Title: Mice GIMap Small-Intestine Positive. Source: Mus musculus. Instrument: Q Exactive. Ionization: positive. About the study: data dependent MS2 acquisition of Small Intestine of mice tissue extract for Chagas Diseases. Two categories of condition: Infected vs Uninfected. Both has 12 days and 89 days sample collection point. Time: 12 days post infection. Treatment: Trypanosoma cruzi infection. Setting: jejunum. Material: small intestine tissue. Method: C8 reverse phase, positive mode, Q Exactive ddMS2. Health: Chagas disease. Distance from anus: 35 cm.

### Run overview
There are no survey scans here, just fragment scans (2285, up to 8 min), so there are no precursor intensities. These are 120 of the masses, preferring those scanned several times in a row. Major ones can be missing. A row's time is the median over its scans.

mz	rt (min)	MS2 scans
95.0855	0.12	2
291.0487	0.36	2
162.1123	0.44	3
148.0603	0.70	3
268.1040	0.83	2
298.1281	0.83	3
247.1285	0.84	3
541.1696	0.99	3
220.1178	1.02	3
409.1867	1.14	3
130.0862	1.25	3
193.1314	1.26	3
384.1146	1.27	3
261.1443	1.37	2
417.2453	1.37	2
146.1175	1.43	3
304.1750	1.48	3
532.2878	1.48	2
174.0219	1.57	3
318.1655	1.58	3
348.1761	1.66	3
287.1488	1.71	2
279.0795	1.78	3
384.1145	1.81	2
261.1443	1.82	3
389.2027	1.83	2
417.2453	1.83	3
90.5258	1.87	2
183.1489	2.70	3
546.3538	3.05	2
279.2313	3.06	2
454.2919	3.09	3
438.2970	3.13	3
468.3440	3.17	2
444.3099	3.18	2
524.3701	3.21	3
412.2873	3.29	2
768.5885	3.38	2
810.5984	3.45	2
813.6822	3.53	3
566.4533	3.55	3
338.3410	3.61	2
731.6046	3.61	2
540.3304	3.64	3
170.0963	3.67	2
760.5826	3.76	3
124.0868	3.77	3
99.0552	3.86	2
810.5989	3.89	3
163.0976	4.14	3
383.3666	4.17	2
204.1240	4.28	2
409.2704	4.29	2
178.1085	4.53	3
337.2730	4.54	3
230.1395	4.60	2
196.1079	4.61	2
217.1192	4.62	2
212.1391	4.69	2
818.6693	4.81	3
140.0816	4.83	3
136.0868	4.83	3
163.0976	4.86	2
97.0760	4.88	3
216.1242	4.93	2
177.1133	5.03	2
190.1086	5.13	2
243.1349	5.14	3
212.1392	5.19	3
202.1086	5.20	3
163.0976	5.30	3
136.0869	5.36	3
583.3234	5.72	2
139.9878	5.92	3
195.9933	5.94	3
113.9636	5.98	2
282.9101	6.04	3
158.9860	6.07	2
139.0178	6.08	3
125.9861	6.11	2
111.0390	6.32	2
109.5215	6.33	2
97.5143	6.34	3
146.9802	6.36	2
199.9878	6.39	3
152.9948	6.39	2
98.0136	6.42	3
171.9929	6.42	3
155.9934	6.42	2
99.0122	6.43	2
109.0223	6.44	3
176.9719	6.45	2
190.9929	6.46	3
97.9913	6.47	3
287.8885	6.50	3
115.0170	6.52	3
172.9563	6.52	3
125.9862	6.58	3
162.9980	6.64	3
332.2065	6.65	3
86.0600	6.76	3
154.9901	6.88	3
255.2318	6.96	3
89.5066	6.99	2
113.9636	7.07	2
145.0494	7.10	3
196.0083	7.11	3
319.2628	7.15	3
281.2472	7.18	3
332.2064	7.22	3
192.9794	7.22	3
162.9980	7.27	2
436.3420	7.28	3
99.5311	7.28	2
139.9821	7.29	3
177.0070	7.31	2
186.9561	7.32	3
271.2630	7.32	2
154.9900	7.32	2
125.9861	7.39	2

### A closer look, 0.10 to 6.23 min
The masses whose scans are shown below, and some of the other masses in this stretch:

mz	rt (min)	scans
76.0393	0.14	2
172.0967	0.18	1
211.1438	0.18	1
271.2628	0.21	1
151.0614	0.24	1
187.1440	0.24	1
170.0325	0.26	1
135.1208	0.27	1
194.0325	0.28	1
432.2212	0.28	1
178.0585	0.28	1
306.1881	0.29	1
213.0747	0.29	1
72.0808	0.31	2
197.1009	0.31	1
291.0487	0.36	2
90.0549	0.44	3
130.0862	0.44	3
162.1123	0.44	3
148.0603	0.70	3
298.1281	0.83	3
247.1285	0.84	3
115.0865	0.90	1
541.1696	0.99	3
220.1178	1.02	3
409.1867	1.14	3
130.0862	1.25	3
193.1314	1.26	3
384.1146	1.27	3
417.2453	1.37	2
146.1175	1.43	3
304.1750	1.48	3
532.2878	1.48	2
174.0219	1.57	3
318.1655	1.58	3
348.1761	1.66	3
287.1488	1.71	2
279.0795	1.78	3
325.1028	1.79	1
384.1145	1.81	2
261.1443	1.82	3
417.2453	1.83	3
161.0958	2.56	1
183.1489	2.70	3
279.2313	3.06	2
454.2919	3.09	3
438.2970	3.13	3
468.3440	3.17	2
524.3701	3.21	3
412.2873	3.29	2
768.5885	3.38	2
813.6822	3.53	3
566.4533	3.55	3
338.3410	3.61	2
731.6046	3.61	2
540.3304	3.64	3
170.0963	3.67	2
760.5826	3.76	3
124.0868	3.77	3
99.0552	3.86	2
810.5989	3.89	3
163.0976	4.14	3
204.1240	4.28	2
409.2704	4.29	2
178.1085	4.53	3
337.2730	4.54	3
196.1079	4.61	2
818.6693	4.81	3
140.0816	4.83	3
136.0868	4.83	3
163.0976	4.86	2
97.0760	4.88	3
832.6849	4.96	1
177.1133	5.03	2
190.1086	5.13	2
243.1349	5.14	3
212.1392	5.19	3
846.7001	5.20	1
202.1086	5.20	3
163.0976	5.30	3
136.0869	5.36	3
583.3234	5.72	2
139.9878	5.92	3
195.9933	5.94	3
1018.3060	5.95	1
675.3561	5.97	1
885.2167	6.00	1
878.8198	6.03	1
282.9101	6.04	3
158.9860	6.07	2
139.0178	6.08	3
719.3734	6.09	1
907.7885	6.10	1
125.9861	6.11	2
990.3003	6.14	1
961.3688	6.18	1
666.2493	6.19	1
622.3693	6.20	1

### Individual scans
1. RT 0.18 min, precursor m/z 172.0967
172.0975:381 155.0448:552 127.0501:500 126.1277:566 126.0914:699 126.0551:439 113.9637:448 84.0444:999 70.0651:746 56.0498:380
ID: C8H14NO3+; most likely C8H13NO3 as [M+H]+. No structure assigned.
Annotated peaks:
  172.0975 C8H14NO3+ precursor
  126.0914 C7H12NO+ (CH2O2 lost)
  126.0551 C6H8NO2+ (C2H6O lost)
  84.0444 C4H6NO+ (C4H8O2 lost)
  70.0651 C4H8N+
  56.0498 C3H6N+

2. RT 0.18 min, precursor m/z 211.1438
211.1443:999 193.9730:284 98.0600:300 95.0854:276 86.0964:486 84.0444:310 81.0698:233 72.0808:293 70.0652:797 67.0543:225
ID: C11H19N2O2+; most likely C11H18N2O2 as [M+H]+. No structure assigned. Likely class: Carboxylic acids and derivatives.
Annotated peaks:
  211.1443 C11H19N2O2+ precursor
  98.0600 C5H8NO+
  95.0854 C7H11+
  86.0964 C5H12N+
  84.0444 C4H6NO+
  81.0698 C6H9+
  72.0808 C4H10N+
  70.0652 C4H8N+
  67.0543 C5H7+
Structure candidates for C11H18N2O2 [M+H]+, most likely first:
  Cyclo(proline-leucine), CC(C)CC1NC(=O)C2CCCN2C1=O, p=48%
  something else, p=52%

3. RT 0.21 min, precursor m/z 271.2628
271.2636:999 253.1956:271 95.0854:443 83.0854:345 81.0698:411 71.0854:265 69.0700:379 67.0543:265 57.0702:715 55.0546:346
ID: Fragments with one fitting formula: 83.0854 C6H11+, 71.0854 C5H11+, 69.0700 C5H9+, 67.0543 C5H7+, 57.0702 C4H9+, 55.0546 C4H7+. No formula scored well. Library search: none.

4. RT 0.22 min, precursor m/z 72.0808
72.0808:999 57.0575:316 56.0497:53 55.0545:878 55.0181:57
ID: Composition C4H10N+; not identified further. Possibly formed in the source.
Annotated peaks:
  72.0808 C4H10N+ precursor
  56.0497 C3H6N+ (CH4 lost)
  55.0545 C4H7+ (NH3 lost)

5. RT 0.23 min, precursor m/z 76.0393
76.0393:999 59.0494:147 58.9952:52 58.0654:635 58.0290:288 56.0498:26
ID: C2H6NO2+; most likely C2H5NO2 as [M+H]+. No structure assigned.

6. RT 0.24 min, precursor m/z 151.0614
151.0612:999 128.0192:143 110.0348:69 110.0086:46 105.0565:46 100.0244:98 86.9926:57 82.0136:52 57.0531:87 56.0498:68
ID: Composition C5H12NO2S+; not identified further. The selected precursor is its M+1 isotope peak.

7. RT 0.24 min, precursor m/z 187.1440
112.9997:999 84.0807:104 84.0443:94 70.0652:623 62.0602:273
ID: Composition C9H19N2O2+; not identified further.
Annotated peaks:
  84.0807 C5H10N+
  84.0443 C4H6NO+
  70.0652 C4H8N+
  62.0602 C2H8NO+

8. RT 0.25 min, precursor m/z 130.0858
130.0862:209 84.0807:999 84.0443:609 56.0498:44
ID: Tentatively Pipecolic acid, O=C(O)C1CCCCN1 (C6H11NO2, [M+H]+).
Annotated peaks:
  130.0862 C6H12NO2+ precursor
  84.0807 C5H10N+ (CH2O2 lost)
  84.0443 C4H6NO+ (C2H6O lost)
  56.0498 C3H6N+ (C3H6O2 lost)
Structure candidates for C6H11NO2 [M+H]+, most likely first:
  Pipecolic acid, O=C(O)C1CCCCN1, p=70%
  something else, p=30%

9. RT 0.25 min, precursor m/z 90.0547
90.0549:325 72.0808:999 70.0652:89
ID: Composition C3H8NO2+; not identified further. Much of the strong signal is not assigned to this ion.

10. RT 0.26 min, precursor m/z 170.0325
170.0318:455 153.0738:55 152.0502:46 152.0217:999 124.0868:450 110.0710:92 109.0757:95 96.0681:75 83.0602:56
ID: Likely Creatine, CN(CC(=O)O)C(=N)N (C4H9N3O2, [M+K]+). Another ion of the same compound would help confirm this.
Annotated peaks:
  170.0318 C4H9KN3O2+ precursor
  152.0217 C4H7KN3O+ (H2O lost)
  83.0602 C4H7N2+ (H2KNO2 lost)

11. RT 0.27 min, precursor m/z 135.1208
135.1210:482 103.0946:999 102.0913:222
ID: Tentative composition C6H16NO2+. The selected precursor is its M+1 isotope peak.

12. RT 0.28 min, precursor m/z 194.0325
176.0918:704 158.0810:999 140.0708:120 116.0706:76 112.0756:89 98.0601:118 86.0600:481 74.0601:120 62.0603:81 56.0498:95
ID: Tentative composition C6H9KN3O2+. Another ion of the same compound would help confirm this.

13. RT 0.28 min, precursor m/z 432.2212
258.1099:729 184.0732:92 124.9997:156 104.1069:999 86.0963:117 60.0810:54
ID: Fragments with one fitting formula: 104.1069 C5H14NO+, 86.0963 C5H12N+, 60.0810 C3H10N+. Possible markers: 104.1069 (choline). No formula scored well. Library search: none.

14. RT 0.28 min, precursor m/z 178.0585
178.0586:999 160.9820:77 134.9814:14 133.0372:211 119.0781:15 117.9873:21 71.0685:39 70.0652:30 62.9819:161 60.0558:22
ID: histidine, NC(Cc1c[nH]cn1)C(=O)O; C6H9N3O2, [M+Na]+. No standard was run.

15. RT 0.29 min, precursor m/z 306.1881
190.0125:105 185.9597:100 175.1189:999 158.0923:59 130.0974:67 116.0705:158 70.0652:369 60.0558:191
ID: Fragments with one fitting formula: 158.0923 C6H12N3O2+, 130.0974 C5H12N3O+, 70.0652 C4H8N+. Possible markers: 70.0652 (proline immonium). No formula scored well. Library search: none.

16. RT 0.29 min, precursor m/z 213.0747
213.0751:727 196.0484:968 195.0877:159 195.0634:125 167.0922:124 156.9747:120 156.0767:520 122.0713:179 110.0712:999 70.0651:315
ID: Tentatively Arginine, NC(N)=NCCCC(N)C(=O)O or a related isomer (C6H14N4O2, [M+K]+). Likely class: Carboxylic acids and derivatives. This scan alone may not settle the call.
Annotated peaks:
  213.0751 C6H14KN4O2+ precursor
  196.0484 C6H11KN3O2+ (NH3 lost)
  195.0634 C6H12KN4O+ (H2O lost)
  156.0767 C6H10N3O2+
  122.0713 C6H8N3+
  110.0712 C5H8N3+
  70.0651 C4H8N+
Structure candidates for C6H14N4O2 [M+K]+, most likely first:
  Arginine, NC(N)=NCCCC(N)C(=O)O, p=30%
  something else, p=70%

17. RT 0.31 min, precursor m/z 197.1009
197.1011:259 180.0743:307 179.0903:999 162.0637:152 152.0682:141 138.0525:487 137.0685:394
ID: Appears at about the same time as scan 16, and together they fit one molecule, C6H14N4O2, as [M+K]+ there and [M+Na]+ here. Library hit: Arginine; C6H14N4O2; [M+Na]+; C(CCN=C(N)N)C(N)C(=O)O.
Annotated peaks:
  197.1011 C6H14N4NaO2+ precursor
  180.0743 C6H11N3NaO2+ (NH3 lost)
  179.0903 C6H12N4NaO+ (H2O lost)
  138.0525 C5H9NNaO2+ (CH5N3 lost)
  137.0685 C5H10N2NaO+ (CH4N2O lost)

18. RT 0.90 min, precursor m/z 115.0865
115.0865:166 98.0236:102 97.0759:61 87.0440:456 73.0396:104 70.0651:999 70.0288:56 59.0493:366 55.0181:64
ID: C5H11N2O+; most likely C5H10N2O as [M+H]+. No structure assigned. Likely class: Carboxylic acids and derivatives.
Annotated peaks:
  115.0865 C5H11N2O+ precursor
  97.0759 C5H9N2+ (H2O lost)
  73.0396 C2H5N2O+ (C3H6 lost)
  70.0651 C4H8N+ (CH3NO lost)
  70.0288 C3H4NO+ (C2H7N lost)
  59.0493 C3H7O+ (C2H4N2 lost)
  55.0181 C3H3O+ (C2H8N2 lost)
Structure candidates, most likely first:
  3-aminopiperidin-2-one, NC1CCCNC1=O as [M+H]+, p=10%
  prolinamide, NC(=O)C1CCCN1 as [M+H]+, p=7%
  3-amino-5-methylpyrrolidin-2-one, CC1CC(N)C(=O)N1 as [M+H]+, p=7%
  Ornithine, NCCCC(N)C(=O)O as [M+H-H2O]+, p=6%
  something else, p=70%

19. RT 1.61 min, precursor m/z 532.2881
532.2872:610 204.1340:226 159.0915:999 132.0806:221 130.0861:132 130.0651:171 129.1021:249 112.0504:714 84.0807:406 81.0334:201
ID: Tentative composition C25H38N7O6+.
Annotated peaks:
  532.2872 C25H38N7O6+ precursor
  204.1340 C8H18N3O3+
  159.0915 C10H11N2+
  132.0806 C9H10N+
  130.0861 C6H12NO2+
  130.0651 C9H8N+
  129.1021 C6H13N2O+
  112.0504 C4H6N3O+
  84.0807 C5H10N+
  81.0334 C5H5O+
Structure candidates for C25H37N7O6 [M+H]+, most likely first:
  CC(N)C(=O)NC(C)C(=O)NC(Cc1c[nH]c2ccccc12)C(=O)NCC(=O)NC(CCCCN)C(=O)O, p=16%
  something else, p=84%

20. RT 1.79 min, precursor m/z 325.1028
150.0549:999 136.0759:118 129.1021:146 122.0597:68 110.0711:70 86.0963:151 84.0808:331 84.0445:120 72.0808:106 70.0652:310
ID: Ranked ion formulas (unconfirmed): C14H17N2O7+ 0.78. The first would be C14H16N2O7 as [M+H]+. Under C14H17N2O7+: assigned product ions: 150.0549 C8H8NO2+, 136.0759 C8H10NO+, 129.1021 C6H13N2O+, 122.0597 C7H8NO+, 86.0963 C5H12N+, 84.0808 C5H10N+, 84.0445 C4H6NO+, 72.0808 C4H10N+, 70.0652 C4H8N+. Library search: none.

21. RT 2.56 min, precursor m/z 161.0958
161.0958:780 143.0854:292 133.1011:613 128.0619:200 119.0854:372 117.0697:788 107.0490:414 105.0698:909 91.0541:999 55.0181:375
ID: Precursor loses H2O to 143.0854, CO to 133.1011, C2H2O to 119.0854. Fragments with one fitting formula: 143.0854 C11H11+, 133.1011 C10H13+, 119.0854 C9H11+, 117.0697 C9H9+, 107.0490 C7H7O+, 105.0698 C8H9+, 91.0541 C7H7+, 55.0181 C3H3O+. Possible markers: 91.0541 (benzyl or tropylium). No formula scored well. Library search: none.

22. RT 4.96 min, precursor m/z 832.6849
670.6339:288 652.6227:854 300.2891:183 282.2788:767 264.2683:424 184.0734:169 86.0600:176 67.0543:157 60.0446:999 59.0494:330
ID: C47H94NO10+; most likely C47H93NO10 as [M+H]+. No structure assigned. Likely class: Sphingolipids.
Annotated peaks:
  670.6339 C41H84NO5+
  652.6227 C41H82NO4+
  300.2891 C18H38NO2+
  282.2788 C18H36NO+
  264.2683 C18H34N+
  86.0600 C4H8NO+
  67.0543 C5H7+
  60.0446 C2H6NO+
  59.0494 C3H7O+

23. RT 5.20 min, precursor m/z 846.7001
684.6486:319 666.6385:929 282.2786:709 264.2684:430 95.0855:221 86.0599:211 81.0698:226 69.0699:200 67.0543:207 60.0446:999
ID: Lipid HexCer 42:0;O4 (C48H95NO10, [M+H]+); chains and positions are not fixed.
Annotated peaks:
  684.6486 C42H86NO5+
  666.6385 C42H84NO4+
  282.2786 C18H36NO+
  264.2684 C18H34N+
  95.0855 C7H11+
  86.0599 C4H8NO+
  81.0698 C6H9+
  69.0699 C5H9+
  67.0543 C5H7+
  60.0446 C2H6NO+

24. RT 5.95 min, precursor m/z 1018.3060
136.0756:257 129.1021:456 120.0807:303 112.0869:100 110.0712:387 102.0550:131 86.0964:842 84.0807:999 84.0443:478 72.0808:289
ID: Fragments with one fitting formula: 136.0756 C8H10NO+, 129.1021 C6H13N2O+, 120.0807 C8H10N+, 112.0869 C5H10N3+, 110.0712 C5H8N3+, 102.0550 C4H8NO2+, 86.0964 C5H12N+, 84.0807 C5H10N+, 84.0443 C4H6NO+, 72.0808 C4H10N+. Possible markers: 136.0756 (tyrosine immonium), 120.0807 (phenylalanine immonium), 110.0712 (histidine immonium). No formula scored well. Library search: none.

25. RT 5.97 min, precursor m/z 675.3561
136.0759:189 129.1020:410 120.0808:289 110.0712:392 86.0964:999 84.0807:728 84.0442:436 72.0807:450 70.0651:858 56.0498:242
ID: Fragments with one fitting formula: 136.0759 C8H10NO+, 129.1020 C6H13N2O+, 120.0808 C8H10N+, 110.0712 C5H8N3+, 86.0964 C5H12N+, 84.0807 C5H10N+, 84.0442 C4H6NO+, 72.0807 C4H10N+, 70.0651 C4H8N+, 56.0498 C3H6N+. Possible markers: 136.0759 (tyrosine immonium), 120.0808 (phenylalanine immonium), 110.0712 (histidine immonium). No formula scored well. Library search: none.

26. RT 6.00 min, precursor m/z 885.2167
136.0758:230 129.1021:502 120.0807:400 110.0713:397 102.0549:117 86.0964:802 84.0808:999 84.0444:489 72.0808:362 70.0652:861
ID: Fragments with one fitting formula: 136.0758 C8H10NO+, 129.1021 C6H13N2O+, 120.0807 C8H10N+, 110.0713 C5H8N3+, 102.0549 C4H8NO2+, 86.0964 C5H12N+, 84.0808 C5H10N+, 84.0444 C4H6NO+, 72.0808 C4H10N+, 70.0652 C4H8N+. Possible markers: 136.0758 (tyrosine immonium), 120.0807 (phenylalanine immonium), 110.0713 (histidine immonium). No formula scored well. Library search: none.

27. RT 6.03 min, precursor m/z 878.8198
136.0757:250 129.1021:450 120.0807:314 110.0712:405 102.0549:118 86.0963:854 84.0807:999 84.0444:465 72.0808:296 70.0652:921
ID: Fragments with one fitting formula: 136.0757 C8H10NO+, 129.1021 C6H13N2O+, 120.0807 C8H10N+, 110.0712 C5H8N3+, 102.0549 C4H8NO2+, 86.0963 C5H12N+, 84.0807 C5H10N+, 84.0444 C4H6NO+, 72.0808 C4H10N+, 70.0652 C4H8N+. Possible markers: 136.0757 (tyrosine immonium), 120.0807 (phenylalanine immonium), 110.0712 (histidine immonium). No formula scored well. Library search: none.

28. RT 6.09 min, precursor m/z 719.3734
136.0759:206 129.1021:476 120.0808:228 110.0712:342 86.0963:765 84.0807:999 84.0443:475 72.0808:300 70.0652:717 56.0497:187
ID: Fragments with one fitting formula: 136.0759 C8H10NO+, 129.1021 C6H13N2O+, 120.0808 C8H10N+, 110.0712 C5H8N3+, 86.0963 C5H12N+, 84.0807 C5H10N+, 84.0443 C4H6NO+, 72.0808 C4H10N+, 70.0652 C4H8N+, 56.0497 C3H6N+. Possible markers: 136.0759 (tyrosine immonium), 120.0808 (phenylalanine immonium), 110.0712 (histidine immonium). No formula scored well. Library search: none.

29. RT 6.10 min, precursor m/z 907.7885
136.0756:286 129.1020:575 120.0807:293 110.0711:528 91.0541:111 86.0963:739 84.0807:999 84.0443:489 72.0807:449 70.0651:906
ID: Fragments with one fitting formula: 136.0756 C8H10NO+, 129.1020 C6H13N2O+, 120.0807 C8H10N+, 110.0711 C5H8N3+, 91.0541 C7H7+, 86.0963 C5H12N+, 84.0807 C5H10N+, 84.0443 C4H6NO+, 72.0807 C4H10N+, 70.0651 C4H8N+. Possible markers: 136.0756 (tyrosine immonium), 120.0807 (phenylalanine immonium), 110.0711 (histidine immonium). No formula scored well. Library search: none.

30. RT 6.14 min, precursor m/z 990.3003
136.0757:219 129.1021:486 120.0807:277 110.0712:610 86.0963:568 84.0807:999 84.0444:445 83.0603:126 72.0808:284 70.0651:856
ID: Fragments with one fitting formula: 136.0757 C8H10NO+, 129.1021 C6H13N2O+, 120.0807 C8H10N+, 110.0712 C5H8N3+, 86.0963 C5H12N+, 84.0807 C5H10N+, 84.0444 C4H6NO+, 83.0603 C4H7N2+, 72.0808 C4H10N+, 70.0651 C4H8N+. Possible markers: 136.0757 (tyrosine immonium), 120.0807 (phenylalanine immonium), 110.0712 (histidine immonium). No formula scored well. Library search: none.

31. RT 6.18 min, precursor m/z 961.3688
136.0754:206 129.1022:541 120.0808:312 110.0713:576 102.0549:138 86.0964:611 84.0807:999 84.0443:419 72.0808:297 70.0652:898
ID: Fragments with one fitting formula: 136.0754 C8H10NO+, 129.1022 C6H13N2O+, 120.0808 C8H10N+, 110.0713 C5H8N3+, 102.0549 C4H8NO2+, 86.0964 C5H12N+, 84.0807 C5H10N+, 84.0443 C4H6NO+, 72.0808 C4H10N+, 70.0652 C4H8N+. Possible markers: 136.0754 (tyrosine immonium), 120.0808 (phenylalanine immonium), 110.0713 (histidine immonium). No formula scored well. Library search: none.

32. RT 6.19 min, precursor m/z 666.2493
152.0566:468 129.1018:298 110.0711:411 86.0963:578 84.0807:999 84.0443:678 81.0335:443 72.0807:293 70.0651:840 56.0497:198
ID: Fragments with one fitting formula: 110.0711 C5H8N3+, 86.0963 C5H12N+, 84.0807 C5H10N+, 84.0443 C4H6NO+, 81.0335 C5H5O+, 72.0807 C4H10N+, 70.0651 C4H8N+, 56.0497 C3H6N+. Possible markers: 110.0711 (histidine immonium), 86.0963 (leucine or isoleucine immonium), 84.0807 (lysine or pipecolate immonium). No formula scored well. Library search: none.

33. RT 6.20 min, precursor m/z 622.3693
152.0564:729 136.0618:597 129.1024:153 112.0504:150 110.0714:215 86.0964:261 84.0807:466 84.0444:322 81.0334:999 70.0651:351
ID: Fragments with one fitting formula: 136.0618 C5H6N5+, 129.1024 C6H13N2O+, 112.0504 C4H6N3O+, 110.0714 C5H8N3+, 86.0964 C5H12N+, 84.0807 C5H10N+, 84.0444 C4H6NO+, 81.0334 C5H5O+, 70.0651 C4H8N+. Possible markers: 136.0618 (protonated adenine), 110.0714 (histidine immonium), 86.0964 (leucine or isoleucine immonium). No formula scored well. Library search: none.

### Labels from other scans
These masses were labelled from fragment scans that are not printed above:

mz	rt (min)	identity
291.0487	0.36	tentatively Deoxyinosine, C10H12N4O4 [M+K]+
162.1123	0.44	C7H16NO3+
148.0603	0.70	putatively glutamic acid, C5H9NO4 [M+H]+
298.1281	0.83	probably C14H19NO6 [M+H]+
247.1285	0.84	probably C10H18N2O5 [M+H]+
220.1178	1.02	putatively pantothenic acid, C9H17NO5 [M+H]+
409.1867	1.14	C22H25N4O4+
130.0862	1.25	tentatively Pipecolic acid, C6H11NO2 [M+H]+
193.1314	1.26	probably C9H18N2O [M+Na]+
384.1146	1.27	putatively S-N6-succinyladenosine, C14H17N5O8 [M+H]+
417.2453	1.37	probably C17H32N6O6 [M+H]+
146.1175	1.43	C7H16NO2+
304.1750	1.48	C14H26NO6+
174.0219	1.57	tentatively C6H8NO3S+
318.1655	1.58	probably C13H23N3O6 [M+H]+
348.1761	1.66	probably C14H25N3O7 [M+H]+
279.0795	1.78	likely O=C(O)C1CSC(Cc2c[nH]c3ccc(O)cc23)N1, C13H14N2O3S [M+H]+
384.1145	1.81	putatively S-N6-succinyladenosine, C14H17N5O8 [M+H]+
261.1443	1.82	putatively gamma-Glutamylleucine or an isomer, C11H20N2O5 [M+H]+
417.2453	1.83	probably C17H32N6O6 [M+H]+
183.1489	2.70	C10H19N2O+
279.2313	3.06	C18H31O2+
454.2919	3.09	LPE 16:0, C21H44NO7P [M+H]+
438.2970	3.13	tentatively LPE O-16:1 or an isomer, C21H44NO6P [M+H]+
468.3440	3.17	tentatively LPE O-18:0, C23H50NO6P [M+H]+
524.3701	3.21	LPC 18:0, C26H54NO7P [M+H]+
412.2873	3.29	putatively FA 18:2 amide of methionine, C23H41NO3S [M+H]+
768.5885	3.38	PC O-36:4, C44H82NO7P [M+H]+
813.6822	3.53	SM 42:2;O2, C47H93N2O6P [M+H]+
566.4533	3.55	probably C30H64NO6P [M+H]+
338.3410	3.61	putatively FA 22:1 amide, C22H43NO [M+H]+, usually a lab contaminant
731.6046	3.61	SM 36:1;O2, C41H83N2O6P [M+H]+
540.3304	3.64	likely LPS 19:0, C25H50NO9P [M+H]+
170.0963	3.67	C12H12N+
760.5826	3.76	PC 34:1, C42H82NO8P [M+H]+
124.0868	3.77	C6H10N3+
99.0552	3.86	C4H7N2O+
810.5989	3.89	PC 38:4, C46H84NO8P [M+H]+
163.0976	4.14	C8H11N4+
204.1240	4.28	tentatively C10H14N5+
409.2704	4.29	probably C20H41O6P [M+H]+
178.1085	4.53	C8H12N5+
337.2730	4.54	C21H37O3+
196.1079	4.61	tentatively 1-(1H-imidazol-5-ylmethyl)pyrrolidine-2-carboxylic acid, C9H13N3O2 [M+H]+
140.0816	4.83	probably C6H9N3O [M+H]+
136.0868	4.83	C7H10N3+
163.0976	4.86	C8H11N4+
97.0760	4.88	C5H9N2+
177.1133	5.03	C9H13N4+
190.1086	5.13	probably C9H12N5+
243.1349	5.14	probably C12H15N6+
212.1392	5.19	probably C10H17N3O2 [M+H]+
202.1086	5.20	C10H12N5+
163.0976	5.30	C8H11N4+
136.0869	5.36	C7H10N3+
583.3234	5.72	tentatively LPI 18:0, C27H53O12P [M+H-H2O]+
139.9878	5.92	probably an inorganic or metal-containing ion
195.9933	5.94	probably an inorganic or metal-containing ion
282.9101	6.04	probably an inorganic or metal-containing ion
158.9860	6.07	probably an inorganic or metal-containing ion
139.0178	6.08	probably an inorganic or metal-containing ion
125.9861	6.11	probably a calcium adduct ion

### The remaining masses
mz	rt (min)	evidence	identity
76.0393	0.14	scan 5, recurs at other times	probably C2H5NO2 [M+H]+ (perhaps background, or a peak's tail)
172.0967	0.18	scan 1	probably C8H13NO3 [M+H]+
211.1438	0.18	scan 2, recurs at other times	probably C11H18N2O2 [M+H]+ (perhaps background, or a peak's tail)
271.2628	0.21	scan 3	unassigned
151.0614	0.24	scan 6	perhaps an isotope peak of C5H12NO2S+
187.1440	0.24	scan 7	C9H19N2O2+
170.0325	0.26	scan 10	likely Creatine, C4H9N3O2 [M+K]+
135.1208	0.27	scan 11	perhaps an isotope peak of C6H16NO2+
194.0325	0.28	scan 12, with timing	probably [M+K]+ of the molecule that gives 178.0585 (likely histidine)
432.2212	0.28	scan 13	unassigned
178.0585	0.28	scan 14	likely histidine, C6H9N3O2 [M+Na]+
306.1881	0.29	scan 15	unassigned
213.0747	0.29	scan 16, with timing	probably [M+K]+ of the molecule that gives 197.1009 (putatively Arginine)
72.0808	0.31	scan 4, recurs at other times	C4H10N+ (perhaps background, or a peak's tail)
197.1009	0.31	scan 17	putatively Arginine, C6H14N4O2 [M+Na]+
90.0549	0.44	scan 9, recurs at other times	probably C3H8NO2+ (the spectrum may be mixed) (perhaps background, or a peak's tail)
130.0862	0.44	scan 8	tentatively Pipecolic acid, C6H11NO2 [M+H]+
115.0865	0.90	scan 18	probably C5H10N2O [M+H]+
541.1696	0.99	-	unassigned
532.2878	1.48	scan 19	tentatively C25H38N7O6+
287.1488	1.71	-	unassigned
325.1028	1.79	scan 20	unassigned
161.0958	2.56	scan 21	unassigned
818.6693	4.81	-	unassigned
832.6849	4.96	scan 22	probably C47H93NO10 [M+H]+
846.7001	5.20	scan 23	HexCer 42:0;O4, C48H95NO10 [M+H]+
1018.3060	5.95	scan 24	unassigned
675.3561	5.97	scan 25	unassigned
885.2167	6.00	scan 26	unassigned
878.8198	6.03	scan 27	unassigned
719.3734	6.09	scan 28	unassigned
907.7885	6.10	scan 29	unassigned
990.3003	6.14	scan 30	unassigned
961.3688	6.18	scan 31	unassigned
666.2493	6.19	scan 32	unassigned
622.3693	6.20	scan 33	unassigned

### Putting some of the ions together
- At 0.28 min, 2 masses probably come from one molecule, likely histidine (C6H9N3O2): 178.0585 [M+Na]+ and 194.0325 [M+K]+.
- At 0.31 min, 2 masses probably come from one molecule, putatively Arginine (C6H14N4O2): 197.1009 [M+Na]+ and 213.0747 [M+K]+.